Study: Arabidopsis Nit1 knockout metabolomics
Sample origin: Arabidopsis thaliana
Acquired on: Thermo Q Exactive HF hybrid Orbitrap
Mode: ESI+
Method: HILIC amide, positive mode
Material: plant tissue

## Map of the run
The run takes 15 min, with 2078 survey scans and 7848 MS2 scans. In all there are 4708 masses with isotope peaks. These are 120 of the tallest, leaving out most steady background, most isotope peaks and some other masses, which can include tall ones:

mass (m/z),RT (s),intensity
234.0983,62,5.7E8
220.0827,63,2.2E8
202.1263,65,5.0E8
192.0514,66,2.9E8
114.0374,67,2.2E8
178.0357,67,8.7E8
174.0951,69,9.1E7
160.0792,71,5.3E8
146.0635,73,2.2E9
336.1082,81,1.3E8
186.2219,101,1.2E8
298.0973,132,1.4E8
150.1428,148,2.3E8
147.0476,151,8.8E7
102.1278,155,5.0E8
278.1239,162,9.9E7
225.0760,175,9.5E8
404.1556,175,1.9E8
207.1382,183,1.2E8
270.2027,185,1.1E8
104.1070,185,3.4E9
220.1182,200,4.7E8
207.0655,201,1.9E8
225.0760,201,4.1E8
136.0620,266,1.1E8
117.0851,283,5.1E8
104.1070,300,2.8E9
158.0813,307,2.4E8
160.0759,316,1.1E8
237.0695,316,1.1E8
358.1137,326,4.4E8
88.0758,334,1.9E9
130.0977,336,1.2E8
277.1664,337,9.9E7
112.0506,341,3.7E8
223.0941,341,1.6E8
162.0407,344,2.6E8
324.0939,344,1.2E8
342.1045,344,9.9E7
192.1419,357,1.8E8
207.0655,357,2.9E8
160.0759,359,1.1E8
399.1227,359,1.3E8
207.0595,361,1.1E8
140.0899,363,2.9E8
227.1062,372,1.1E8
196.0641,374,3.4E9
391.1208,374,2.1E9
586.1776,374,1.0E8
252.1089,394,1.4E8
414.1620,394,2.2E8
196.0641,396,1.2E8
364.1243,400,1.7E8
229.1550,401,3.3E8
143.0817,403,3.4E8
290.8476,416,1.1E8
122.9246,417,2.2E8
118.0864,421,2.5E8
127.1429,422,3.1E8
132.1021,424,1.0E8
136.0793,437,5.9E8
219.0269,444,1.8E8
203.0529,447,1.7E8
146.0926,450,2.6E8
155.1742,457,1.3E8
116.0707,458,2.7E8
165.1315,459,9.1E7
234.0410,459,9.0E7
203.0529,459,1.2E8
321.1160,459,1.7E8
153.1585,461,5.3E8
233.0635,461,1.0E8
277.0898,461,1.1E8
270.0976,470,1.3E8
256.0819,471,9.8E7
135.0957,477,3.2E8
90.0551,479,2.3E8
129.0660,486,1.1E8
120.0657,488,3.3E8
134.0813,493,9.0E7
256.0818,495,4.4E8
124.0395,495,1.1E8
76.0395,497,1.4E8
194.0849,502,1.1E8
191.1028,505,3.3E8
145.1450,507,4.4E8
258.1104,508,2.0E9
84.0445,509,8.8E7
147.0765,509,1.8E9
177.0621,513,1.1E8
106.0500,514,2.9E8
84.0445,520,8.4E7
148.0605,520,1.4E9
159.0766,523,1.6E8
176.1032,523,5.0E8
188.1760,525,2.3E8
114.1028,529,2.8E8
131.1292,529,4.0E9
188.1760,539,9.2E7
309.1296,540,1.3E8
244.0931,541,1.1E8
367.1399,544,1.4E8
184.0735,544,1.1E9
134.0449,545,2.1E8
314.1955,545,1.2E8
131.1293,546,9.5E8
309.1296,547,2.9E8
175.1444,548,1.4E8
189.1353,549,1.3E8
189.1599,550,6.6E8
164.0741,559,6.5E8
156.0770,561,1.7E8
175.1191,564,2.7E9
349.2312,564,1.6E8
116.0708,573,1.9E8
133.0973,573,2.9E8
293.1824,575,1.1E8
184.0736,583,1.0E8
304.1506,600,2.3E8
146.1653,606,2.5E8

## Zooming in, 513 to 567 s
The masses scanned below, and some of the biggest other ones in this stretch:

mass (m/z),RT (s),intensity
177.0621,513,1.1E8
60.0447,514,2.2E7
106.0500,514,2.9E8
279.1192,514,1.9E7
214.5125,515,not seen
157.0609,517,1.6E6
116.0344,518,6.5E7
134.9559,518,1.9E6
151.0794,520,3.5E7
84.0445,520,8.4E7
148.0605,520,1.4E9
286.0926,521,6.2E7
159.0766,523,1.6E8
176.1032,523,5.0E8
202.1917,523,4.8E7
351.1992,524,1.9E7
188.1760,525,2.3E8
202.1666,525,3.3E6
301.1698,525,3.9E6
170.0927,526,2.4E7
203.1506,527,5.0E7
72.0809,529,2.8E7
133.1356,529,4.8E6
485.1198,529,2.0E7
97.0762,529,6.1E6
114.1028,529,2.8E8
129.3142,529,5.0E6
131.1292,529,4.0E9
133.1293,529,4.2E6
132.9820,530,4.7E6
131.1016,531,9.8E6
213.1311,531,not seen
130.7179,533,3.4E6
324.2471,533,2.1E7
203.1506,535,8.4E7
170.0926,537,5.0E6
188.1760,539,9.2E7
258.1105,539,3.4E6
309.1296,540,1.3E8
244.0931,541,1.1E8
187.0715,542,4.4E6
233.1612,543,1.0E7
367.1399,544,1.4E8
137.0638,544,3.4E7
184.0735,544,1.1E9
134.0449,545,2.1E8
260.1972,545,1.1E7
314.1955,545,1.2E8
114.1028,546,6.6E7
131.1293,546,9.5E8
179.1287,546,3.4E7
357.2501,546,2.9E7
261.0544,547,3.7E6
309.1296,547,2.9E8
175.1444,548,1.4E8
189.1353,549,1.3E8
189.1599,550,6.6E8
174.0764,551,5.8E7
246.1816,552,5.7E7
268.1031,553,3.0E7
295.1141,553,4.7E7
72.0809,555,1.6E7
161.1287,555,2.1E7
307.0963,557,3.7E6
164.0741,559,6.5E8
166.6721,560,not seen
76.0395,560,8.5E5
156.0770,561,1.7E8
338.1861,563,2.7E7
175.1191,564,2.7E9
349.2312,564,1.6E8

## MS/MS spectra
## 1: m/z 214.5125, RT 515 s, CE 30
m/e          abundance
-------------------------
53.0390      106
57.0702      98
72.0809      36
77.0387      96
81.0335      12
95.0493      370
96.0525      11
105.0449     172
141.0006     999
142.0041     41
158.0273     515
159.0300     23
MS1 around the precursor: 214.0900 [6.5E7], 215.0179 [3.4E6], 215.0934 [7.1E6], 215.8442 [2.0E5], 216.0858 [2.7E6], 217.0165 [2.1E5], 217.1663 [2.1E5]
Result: Formula: undetermined. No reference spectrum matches.

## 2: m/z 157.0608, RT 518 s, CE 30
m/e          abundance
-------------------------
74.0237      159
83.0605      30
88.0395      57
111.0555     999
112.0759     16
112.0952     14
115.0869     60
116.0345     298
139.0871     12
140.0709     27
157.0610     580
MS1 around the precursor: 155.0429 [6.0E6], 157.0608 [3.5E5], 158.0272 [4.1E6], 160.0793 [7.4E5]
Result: Ion C6H9N2O3+, likely [M+H]+ of C6H8N2O3; structure open. Class: Carboxylic acids and derivatives.
Candidates for C6H8N2O3 [M+H]+, with the chance of each:
- 2-methyl-6-oxo-4,5-dihydro-1H-pyrimidine-4-carboxylic acid, CC1=NC(C(=O)O)CC(=O)N1 (41%)
- C#CNC(=O)CC(N)C(=O)O (in silico) (4%)
- not listed (55%)
Assigned peaks:
- 74.0237 = C2H4NO2+ (C4H5NO lost)
- 88.0395 = C3H6NO2+ (C3H3NO lost)
- 111.0555 = C5H7N2O+ (CH2O2 lost)
- 116.0345 = C4H6NO3+ (C2H3N lost)
- 157.0610 = C6H9N2O3+ (precursor)

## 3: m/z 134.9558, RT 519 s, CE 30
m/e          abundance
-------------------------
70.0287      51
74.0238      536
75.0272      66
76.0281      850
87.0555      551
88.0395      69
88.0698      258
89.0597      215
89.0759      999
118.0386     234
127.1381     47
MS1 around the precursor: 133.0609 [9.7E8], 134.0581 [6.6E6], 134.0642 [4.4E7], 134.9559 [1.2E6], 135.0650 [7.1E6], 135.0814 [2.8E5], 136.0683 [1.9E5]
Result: Formula: undetermined. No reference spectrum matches. The spectrum may be mixed.

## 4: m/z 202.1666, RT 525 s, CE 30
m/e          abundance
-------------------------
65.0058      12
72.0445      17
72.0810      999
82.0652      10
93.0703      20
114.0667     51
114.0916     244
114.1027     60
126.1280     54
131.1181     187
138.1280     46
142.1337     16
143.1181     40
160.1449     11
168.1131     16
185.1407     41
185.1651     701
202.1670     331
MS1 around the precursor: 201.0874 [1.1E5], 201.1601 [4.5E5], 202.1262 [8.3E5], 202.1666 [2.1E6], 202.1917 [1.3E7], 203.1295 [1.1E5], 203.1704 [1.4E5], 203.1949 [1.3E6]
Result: Ion C8H20N5O+, likely [M+H]+ of C8H19N5O; structure open. Class: Carboxylic acids and derivatives.
Candidates for C8H19N5O [M+H]+, with the chance of each:
- N=C(N)NCCCCNC(=O)CCN (in silico) (10%)
- N=C(N)NCCC(=O)NCCCCN (in silico) (6%)
- not listed (84%)
Assigned peaks:
- 72.0810 = C4H10N+
- 114.0667 = C4H8N3O+ (C4H12N2 lost)
- 114.0916 = C6H12NO+ (C2H8N4 lost)
- 114.1027 = C5H12N3+ (C3H8N2O lost)
- 131.1181 = C6H15N2O+ (C2H5N3 lost)
- 185.1407 = C8H17N4O+ (NH3 lost)
- 202.1670 = C8H20N5O+ (precursor)

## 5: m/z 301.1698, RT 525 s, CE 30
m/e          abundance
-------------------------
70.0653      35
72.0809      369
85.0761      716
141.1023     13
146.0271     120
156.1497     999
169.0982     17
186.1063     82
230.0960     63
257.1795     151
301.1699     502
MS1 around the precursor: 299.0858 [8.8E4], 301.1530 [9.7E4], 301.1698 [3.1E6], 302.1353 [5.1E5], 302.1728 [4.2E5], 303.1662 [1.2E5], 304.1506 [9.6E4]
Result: C13H25N4O2S+ fits the precursor's mass; [M+H]+ of C13H24N4O2S. Structure not assigned.
Assigned peaks:
- 72.0809 = C4H10N+
- 85.0761 = C4H9N2+
- 146.0271 = C5H8NO2S+
- 156.1497 = C8H18N3+
- 186.1063 = C8H16N3S+
- 230.0960 = C9H16N3O2S+ (C4H9N lost)
- 257.1795 = C12H25N4S+ (CO2 lost)
- 301.1699 = C13H25N4O2S+ (precursor)

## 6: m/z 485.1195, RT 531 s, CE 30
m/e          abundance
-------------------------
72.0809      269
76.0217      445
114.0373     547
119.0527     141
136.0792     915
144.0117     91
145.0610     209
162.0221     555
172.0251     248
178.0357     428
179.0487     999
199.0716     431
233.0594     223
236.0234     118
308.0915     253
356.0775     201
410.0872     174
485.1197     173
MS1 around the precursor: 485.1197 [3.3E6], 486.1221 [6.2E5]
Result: [M+H]+ of C16H28N4O7S3; a weak lead is Sulforaphane-glutathione, C[S+]([O-])CCCCN=C(S)SCC(NC(=O)CCC(N)C(=O)O)C(=O)NCC(=O)O or something close to it. Class: Carboxylic acids and derivatives.
Assigned peaks:
- 72.0809 = C4H10N+
- 76.0217 = C2H6NS+
- 114.0373 = C5H8NS+
- 119.0527 = C5H11OS+
- 136.0792 = C5H14NOS+
- 144.0117 = C5H6NO2S+
- 145.0610 = C5H9N2O3+
- 162.0221 = C5H8NO3S+
- 199.0716 = C8H11N2O4+
- 236.0234 = C7H10NO6S+
- 356.0775 = C11H22N3O4S3+
- 410.0872 = C14H24N3O5S3+ (C2H5NO2 lost)
- 485.1197 = C16H29N4O7S3+ (precursor)

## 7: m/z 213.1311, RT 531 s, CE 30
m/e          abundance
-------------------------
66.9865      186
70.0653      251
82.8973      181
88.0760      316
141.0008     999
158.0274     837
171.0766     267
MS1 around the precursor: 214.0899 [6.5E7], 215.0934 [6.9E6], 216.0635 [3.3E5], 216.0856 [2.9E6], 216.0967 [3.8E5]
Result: Small ions: 88.0760 C4H10NO+, 70.0653 C4H8N+. Possible markers: 70.0653 (proline immonium). Formula: undetermined. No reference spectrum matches.

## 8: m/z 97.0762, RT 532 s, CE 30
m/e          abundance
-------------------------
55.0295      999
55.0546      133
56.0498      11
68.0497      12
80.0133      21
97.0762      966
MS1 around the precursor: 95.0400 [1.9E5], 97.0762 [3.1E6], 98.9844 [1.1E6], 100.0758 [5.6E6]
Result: [M+H]+ of C5H8N2; best candidate, uncertain: Pyrrolidine-1-carbonitrile, N#CN1CCCC1.
Candidates for C5H8N2 [M+H]+, with the chance of each:
- Pyrrolidine-1-carbonitrile, N#CN1CCCC1 (56%)
- 3-methylazetidine-1-carbonitrile, CC1CN(C#N)C1 (12%)
- not listed (32%)
Assigned peaks:
- 55.0295 = C2H3N2+ (C3H6 lost)
- 55.0546 = C4H7+ (CH2N2 lost)
- 97.0762 = C5H9N2+ (precursor)

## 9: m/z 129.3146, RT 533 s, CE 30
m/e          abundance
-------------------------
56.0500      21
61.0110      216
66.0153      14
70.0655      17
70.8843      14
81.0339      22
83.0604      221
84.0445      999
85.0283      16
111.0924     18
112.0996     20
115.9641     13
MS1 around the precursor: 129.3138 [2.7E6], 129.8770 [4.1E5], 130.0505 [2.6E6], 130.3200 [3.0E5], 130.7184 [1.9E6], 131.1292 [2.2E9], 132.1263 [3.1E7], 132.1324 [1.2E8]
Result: Formula: undetermined. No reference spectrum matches.

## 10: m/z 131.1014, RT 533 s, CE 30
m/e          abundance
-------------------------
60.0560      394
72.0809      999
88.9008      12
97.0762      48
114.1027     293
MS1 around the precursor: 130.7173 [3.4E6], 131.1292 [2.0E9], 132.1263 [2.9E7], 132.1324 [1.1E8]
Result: Formula: undetermined. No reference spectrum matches. The spectrum may be mixed.

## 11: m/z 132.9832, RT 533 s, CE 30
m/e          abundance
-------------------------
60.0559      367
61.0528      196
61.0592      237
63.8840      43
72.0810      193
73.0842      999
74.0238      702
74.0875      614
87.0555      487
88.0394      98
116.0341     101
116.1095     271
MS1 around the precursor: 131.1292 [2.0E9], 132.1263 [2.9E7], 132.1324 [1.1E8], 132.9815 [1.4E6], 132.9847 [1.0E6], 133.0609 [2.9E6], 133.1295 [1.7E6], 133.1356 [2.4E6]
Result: Formula: undetermined. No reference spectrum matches. The spectrum may be mixed.

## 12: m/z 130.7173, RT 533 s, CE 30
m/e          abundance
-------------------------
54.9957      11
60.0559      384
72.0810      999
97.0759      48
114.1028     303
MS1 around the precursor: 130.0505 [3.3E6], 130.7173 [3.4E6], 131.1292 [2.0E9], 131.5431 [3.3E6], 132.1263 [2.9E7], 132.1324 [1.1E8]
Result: Formula: undetermined. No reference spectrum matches. The spectrum may be mixed.

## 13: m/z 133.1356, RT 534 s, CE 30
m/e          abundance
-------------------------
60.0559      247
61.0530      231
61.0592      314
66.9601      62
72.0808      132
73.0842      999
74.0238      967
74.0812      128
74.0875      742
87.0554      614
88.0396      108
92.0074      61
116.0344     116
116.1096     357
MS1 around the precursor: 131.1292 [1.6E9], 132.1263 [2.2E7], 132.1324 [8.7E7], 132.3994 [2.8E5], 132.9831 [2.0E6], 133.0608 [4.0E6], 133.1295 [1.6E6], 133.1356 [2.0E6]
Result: Mass differences fit NH3 to 116.1096. Small ions: 72.0808 C4H10N+. Formula: undetermined. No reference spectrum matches. The spectrum may be mixed.

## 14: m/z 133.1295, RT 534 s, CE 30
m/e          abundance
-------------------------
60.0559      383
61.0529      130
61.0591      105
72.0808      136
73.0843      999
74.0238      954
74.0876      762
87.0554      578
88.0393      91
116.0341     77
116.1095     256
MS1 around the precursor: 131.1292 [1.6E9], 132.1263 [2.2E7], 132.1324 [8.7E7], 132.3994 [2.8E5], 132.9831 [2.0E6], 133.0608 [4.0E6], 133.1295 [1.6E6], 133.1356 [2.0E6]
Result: Formula: undetermined. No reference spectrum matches. The spectrum may be mixed.

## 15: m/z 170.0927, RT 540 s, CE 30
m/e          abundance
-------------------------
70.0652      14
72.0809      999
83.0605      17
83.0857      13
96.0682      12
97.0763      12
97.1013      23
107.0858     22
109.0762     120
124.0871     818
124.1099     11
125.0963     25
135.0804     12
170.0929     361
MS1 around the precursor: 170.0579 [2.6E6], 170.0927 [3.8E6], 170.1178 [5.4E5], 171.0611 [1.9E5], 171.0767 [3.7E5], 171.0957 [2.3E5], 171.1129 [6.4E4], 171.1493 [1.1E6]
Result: [M+H]+ of C7H11N3O2, probably 1-Methyl-L-histidine, Cn1cnc(CC(N)C(=O)O)c1. Class: Carboxylic acids and derivatives.
Candidates for C7H11N3O2 [M+H]+, with the chance of each:
- 1-Methyl-L-histidine, Cn1cnc(CC(N)C(=O)O)c1 (74%)
- 3-methylhistidine, Cn1cncc1CC(N)C(=O)O (4%)
- not listed (22%)
Assigned peaks:
- 72.0809 = C4H10N+ (C3H2N2O2 lost)
- 109.0762 = C6H9N2+ (CH3NO2 lost)
- 124.0871 = C6H10N3+ (CH2O2 lost)
- 170.0929 = C7H12N3O2+ (precursor)

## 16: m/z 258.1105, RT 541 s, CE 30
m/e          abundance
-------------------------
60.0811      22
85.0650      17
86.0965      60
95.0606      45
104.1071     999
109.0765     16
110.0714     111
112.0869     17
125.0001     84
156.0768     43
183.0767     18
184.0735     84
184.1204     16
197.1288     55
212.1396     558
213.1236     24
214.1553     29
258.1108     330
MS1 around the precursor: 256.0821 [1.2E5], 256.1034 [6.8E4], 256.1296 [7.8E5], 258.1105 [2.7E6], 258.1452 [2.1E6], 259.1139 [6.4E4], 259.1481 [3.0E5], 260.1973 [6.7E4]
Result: The ion is C8H21NO6P+. Class: Glycerophospholipids.
Assigned peaks:
- 86.0965 = C5H12N+
- 104.1071 = C5H14NO+
- 125.0001 = C2H6O4P+
- 184.0735 = C5H15NO4P+ (C3H6O2 lost)
- 258.1108 = C8H21NO6P+ (precursor)

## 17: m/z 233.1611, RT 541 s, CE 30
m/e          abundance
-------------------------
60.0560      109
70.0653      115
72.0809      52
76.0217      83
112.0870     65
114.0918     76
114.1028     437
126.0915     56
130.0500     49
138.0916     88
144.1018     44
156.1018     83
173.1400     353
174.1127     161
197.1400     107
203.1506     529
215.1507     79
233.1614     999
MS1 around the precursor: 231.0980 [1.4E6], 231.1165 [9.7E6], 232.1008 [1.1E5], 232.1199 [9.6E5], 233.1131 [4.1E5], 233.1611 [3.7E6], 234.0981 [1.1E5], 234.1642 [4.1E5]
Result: Ion C9H21N4O3+, likely [M+H]+ of C9H20N4O3; structure open.
Candidates for C9H20N4O3 [M+H]+, with the chance of each:
- N=C(N)NCCCCNC(=O)CC(O)CO (in silico) (21%)
- not listed (79%)
Assigned peaks:
- 70.0653 = C4H8N+
- 72.0809 = C4H10N+
- 112.0870 = C5H10N3+
- 114.0918 = C6H12NO+
- 114.1028 = C5H12N3+
- 126.0915 = C7H12NO+
- 130.0500 = C5H8NO3+
- 138.0916 = C8H12NO+
- 144.1018 = C7H14NO2+ (C2H7N3O lost)
- 156.1018 = C8H14NO2+ (CH7N3O lost)
- 173.1400 = C7H17N4O+ (C2H4O2 lost)
- 174.1127 = C8H16NO3+ (CH5N3 lost)
- 197.1400 = C9H17N4O+ (2 H2O lost)
- 203.1506 = C8H19N4O2+ (CH2O lost)
- 215.1507 = C9H19N4O2+ (H2O lost)
- 233.1614 = C9H21N4O3+ (precursor)

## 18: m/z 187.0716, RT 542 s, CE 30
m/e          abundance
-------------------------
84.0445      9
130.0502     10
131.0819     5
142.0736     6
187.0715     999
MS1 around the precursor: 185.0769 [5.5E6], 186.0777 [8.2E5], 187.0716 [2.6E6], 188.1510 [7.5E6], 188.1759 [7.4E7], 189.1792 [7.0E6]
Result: The ion is C7H11N2O4+.
Assigned peaks:
- 84.0445 = C4H6NO+
- 130.0502 = C5H8NO3+ (C2H3NO lost)
- 131.0819 = C5H11N2O2+ (C2O2 lost)
- 187.0715 = C7H11N2O4+ (precursor)

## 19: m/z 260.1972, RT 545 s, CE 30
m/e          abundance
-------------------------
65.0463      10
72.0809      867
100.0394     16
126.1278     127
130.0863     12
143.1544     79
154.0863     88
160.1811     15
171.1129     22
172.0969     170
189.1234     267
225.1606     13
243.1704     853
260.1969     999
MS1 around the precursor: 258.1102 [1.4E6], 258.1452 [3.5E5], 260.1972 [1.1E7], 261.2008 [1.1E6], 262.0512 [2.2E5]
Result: Ion C12H26N3O3+, likely [M+H]+ of C12H25N3O3; structure open.
Candidates for C12H25N3O3 [M+H]+, with the chance of each:
- NCCCCNCCCCNC(=O)CCC(=O)O (in silico) (22%)
- not listed (78%)
Assigned peaks:
- 72.0809 = C4H10N+
- 126.1278 = C8H16N+
- 143.1544 = C8H19N2+
- 172.0969 = C8H14NO3+ (C4H12N2 lost)
- 189.1234 = C8H17N2O3+ (C4H9N lost)
- 243.1704 = C12H23N2O3+ (NH3 lost)
- 260.1969 = C12H26N3O3+ (precursor)

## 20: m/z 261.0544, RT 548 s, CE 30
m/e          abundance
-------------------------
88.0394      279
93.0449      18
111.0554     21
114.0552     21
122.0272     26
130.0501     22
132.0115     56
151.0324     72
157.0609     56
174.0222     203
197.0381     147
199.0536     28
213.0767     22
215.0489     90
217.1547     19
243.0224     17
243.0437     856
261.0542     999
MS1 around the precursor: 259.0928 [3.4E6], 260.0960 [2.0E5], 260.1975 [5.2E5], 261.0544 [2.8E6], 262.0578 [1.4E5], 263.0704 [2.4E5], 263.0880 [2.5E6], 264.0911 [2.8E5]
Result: The ion is C9H13N2O5S+. Class: Carboxylic acids and derivatives.
Assigned peaks:
- 88.0394 = C3H6NO2+
- 132.0115 = C4H6NO2S+
- 151.0324 = C7H7N2S+
- 157.0609 = C6H9N2O3+
- 174.0222 = C6H8NO3S+ (C3H5NO2 lost)
- 197.0381 = C8H9N2O2S+ (CH2O2 + H2O lost)
- 215.0489 = C8H11N2O3S+ (CH2O2 lost)
- 243.0437 = C9H11N2O4S+ (H2O lost)
- 261.0542 = C9H13N2O5S+ (precursor)

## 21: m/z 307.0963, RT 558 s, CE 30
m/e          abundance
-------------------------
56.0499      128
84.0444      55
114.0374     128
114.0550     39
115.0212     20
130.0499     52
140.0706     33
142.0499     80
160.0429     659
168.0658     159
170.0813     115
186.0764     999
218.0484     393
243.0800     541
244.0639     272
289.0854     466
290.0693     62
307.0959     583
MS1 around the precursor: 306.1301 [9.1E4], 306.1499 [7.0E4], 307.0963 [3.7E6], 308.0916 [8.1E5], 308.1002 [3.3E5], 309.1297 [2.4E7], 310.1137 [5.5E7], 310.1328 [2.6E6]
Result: Tentative composition C11H19N2O6S+.
Assigned peaks:
- 56.0499 = C3H6N+
- 84.0444 = C4H6NO+
- 114.0374 = C5H8NS+
- 130.0499 = C5H8NO3+
- 142.0499 = C6H8NO3+
- 160.0429 = C6H10NO2S+
- 168.0658 = C8H10NO3+
- 170.0813 = C8H12NO3+
- 186.0764 = C8H12NO4+
- 218.0484 = C8H12NO4S+ (C3H7NO2 lost)
- 243.0800 = C10H15N2O3S+ (CH2O2 + H2O lost)
- 244.0639 = C10H14NO4S+ (CH5NO2 lost)
- 289.0854 = C11H17N2O5S+ (H2O lost)
- 290.0693 = C11H16NO6S+ (NH3 lost)
- 307.0959 = C11H19N2O6S+ (precursor)

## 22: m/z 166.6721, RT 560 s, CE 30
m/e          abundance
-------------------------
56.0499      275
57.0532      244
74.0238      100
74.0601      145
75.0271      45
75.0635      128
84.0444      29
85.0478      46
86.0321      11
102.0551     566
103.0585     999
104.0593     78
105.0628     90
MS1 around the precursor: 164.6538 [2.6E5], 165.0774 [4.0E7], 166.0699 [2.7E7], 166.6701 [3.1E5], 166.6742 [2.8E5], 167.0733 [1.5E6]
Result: Formula: undetermined. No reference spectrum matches. The spectrum may be mixed.

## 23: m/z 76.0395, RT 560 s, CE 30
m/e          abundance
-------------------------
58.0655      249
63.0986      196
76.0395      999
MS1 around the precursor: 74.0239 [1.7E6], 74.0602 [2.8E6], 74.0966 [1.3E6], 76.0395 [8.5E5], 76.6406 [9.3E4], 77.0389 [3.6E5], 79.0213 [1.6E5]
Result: The ion is C2H6NO2+. Possibly formed in the source.

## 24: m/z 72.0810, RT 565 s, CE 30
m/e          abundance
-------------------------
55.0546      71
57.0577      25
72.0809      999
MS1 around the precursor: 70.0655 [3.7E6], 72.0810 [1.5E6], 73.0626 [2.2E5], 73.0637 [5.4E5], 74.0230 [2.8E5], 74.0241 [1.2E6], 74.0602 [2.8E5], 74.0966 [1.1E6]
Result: Ion C4H10N+, likely [M+H]+ of C4H9N; structure open. A better scan would help confirm this.
Candidates, with the chance of each:
- Pyrrolidine, C1CCNC1 as [M+H]+ (38%)
- 1-amino-2-methylpropan-2-ol, CC(C)(O)CN as [M+H-H2O]+ (5%)
- not listed (57%)
Assigned peaks:
- 55.0546 = C4H7+ (NH3 lost)
- 72.0809 = C4H10N+ (precursor)

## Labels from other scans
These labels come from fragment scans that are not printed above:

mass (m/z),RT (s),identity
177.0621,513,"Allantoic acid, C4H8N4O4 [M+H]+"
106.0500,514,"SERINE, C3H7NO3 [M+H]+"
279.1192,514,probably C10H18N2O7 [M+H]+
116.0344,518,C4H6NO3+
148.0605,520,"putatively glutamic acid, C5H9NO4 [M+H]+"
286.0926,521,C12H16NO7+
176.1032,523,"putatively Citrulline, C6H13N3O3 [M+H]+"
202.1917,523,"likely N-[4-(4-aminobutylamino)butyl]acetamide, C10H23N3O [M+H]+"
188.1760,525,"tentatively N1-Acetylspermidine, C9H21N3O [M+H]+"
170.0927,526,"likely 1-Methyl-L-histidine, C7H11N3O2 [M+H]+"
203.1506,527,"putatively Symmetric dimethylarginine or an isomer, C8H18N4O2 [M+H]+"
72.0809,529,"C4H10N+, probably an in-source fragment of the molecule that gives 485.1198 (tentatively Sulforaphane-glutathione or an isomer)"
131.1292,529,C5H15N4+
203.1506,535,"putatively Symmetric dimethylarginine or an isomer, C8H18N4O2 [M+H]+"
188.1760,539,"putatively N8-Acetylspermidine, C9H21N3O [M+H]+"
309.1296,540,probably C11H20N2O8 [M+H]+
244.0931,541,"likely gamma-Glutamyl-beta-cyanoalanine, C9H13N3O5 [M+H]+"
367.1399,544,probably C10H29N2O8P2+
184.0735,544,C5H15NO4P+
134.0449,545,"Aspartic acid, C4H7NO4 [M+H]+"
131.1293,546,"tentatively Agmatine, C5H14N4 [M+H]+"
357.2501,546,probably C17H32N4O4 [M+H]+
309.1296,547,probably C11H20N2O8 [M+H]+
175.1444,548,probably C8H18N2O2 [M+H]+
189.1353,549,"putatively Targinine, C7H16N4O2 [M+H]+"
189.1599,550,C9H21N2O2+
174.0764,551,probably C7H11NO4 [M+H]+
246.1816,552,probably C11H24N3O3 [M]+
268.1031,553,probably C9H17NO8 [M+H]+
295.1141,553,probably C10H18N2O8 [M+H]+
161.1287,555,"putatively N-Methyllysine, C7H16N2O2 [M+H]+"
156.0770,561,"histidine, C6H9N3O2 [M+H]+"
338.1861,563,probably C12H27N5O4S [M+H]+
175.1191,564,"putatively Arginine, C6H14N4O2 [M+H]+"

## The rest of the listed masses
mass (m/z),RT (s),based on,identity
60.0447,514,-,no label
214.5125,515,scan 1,no label
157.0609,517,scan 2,probably C6H8N2O3 [M+H]+
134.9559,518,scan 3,no label
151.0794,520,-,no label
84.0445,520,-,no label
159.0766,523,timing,probably [M+H-NH3]+ of the molecule that gives 176.1032 (putatively Citrulline)
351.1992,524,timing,probably [2M+H]+ of the molecule that gives 176.1032 (putatively Citrulline)
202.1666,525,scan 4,probably C8H19N5O [M+H]+
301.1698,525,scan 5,probably C13H24N4O2S [M+H]+
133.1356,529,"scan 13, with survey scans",probably an isotope peak of 131.1292
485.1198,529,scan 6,"tentatively Sulforaphane-glutathione or an isomer, C16H28N4O7S3 [M+H]+"
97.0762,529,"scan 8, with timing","tentatively Pyrrolidine-1-carbonitrile, C5H8N2 [M+H]+, though it may just be [M+H-NH3]+ of the molecule that gives 131.1292 (C5H11N3)"
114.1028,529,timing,probably [M+NH4]+ of the molecule that gives 97.0762 (tentatively Pyrrolidine-1-carbonitrile)
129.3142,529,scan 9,no label
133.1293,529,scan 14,no label
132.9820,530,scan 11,no label
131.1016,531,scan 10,no label
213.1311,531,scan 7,no label
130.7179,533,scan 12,no label
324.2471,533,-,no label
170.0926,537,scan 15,"likely 1-Methyl-L-histidine, C7H11N3O2 [M+H]+"
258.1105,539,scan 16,C8H21NO6P+
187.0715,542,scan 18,C7H11N2O4+
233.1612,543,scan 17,probably C9H20N4O3 [M+H]+
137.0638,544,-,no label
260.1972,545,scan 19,probably C12H25N3O3 [M+H]+
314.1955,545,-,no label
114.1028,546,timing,probably [M+H-NH3]+ of the molecule that gives 131.1293 (tentatively Agmatine)
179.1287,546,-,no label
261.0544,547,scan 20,C9H13N2O5S+
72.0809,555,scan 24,probably C4H9N [M+H]+
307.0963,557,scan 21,tentatively C11H19N2O6S+
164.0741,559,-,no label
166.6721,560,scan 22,no label
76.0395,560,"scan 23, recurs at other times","probably C2H6NO2+ (perhaps background, or a peak's tail)"
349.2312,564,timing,probably [2M+H]+ of the molecule that gives 175.1191 (putatively Arginine)

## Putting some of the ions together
- At 523 s, 3 masses probably come from one molecule, putatively Citrulline (C6H13N3O3): 176.1032 [M+H]+, 351.1992 [2M+H]+ and 159.0766 [M+H-NH3]+.
- At 529 s, 2 masses probably come from one molecule, tentatively Sulforaphane-glutathione or an isomer (C16H28N4O7S3): 485.1198 [M+H]+ and 72.0809 fragment.
- At 529 s, 2 masses probably come from one molecule, tentatively Pyrrolidine-1-carbonitrile (C5H8N2): 97.0762 [M+H]+ and 114.1028 [M+NH4]+.
- At 546 s, 2 masses probably come from one molecule, tentatively Agmatine (C5H14N4): 131.1293 [M+H]+ and 114.1028 [M+H-NH3]+.
- At 564 s, 2 masses probably come from one molecule, putatively Arginine (C6H14N4O2): 175.1191 [M+H]+ and 349.2312 [2M+H]+.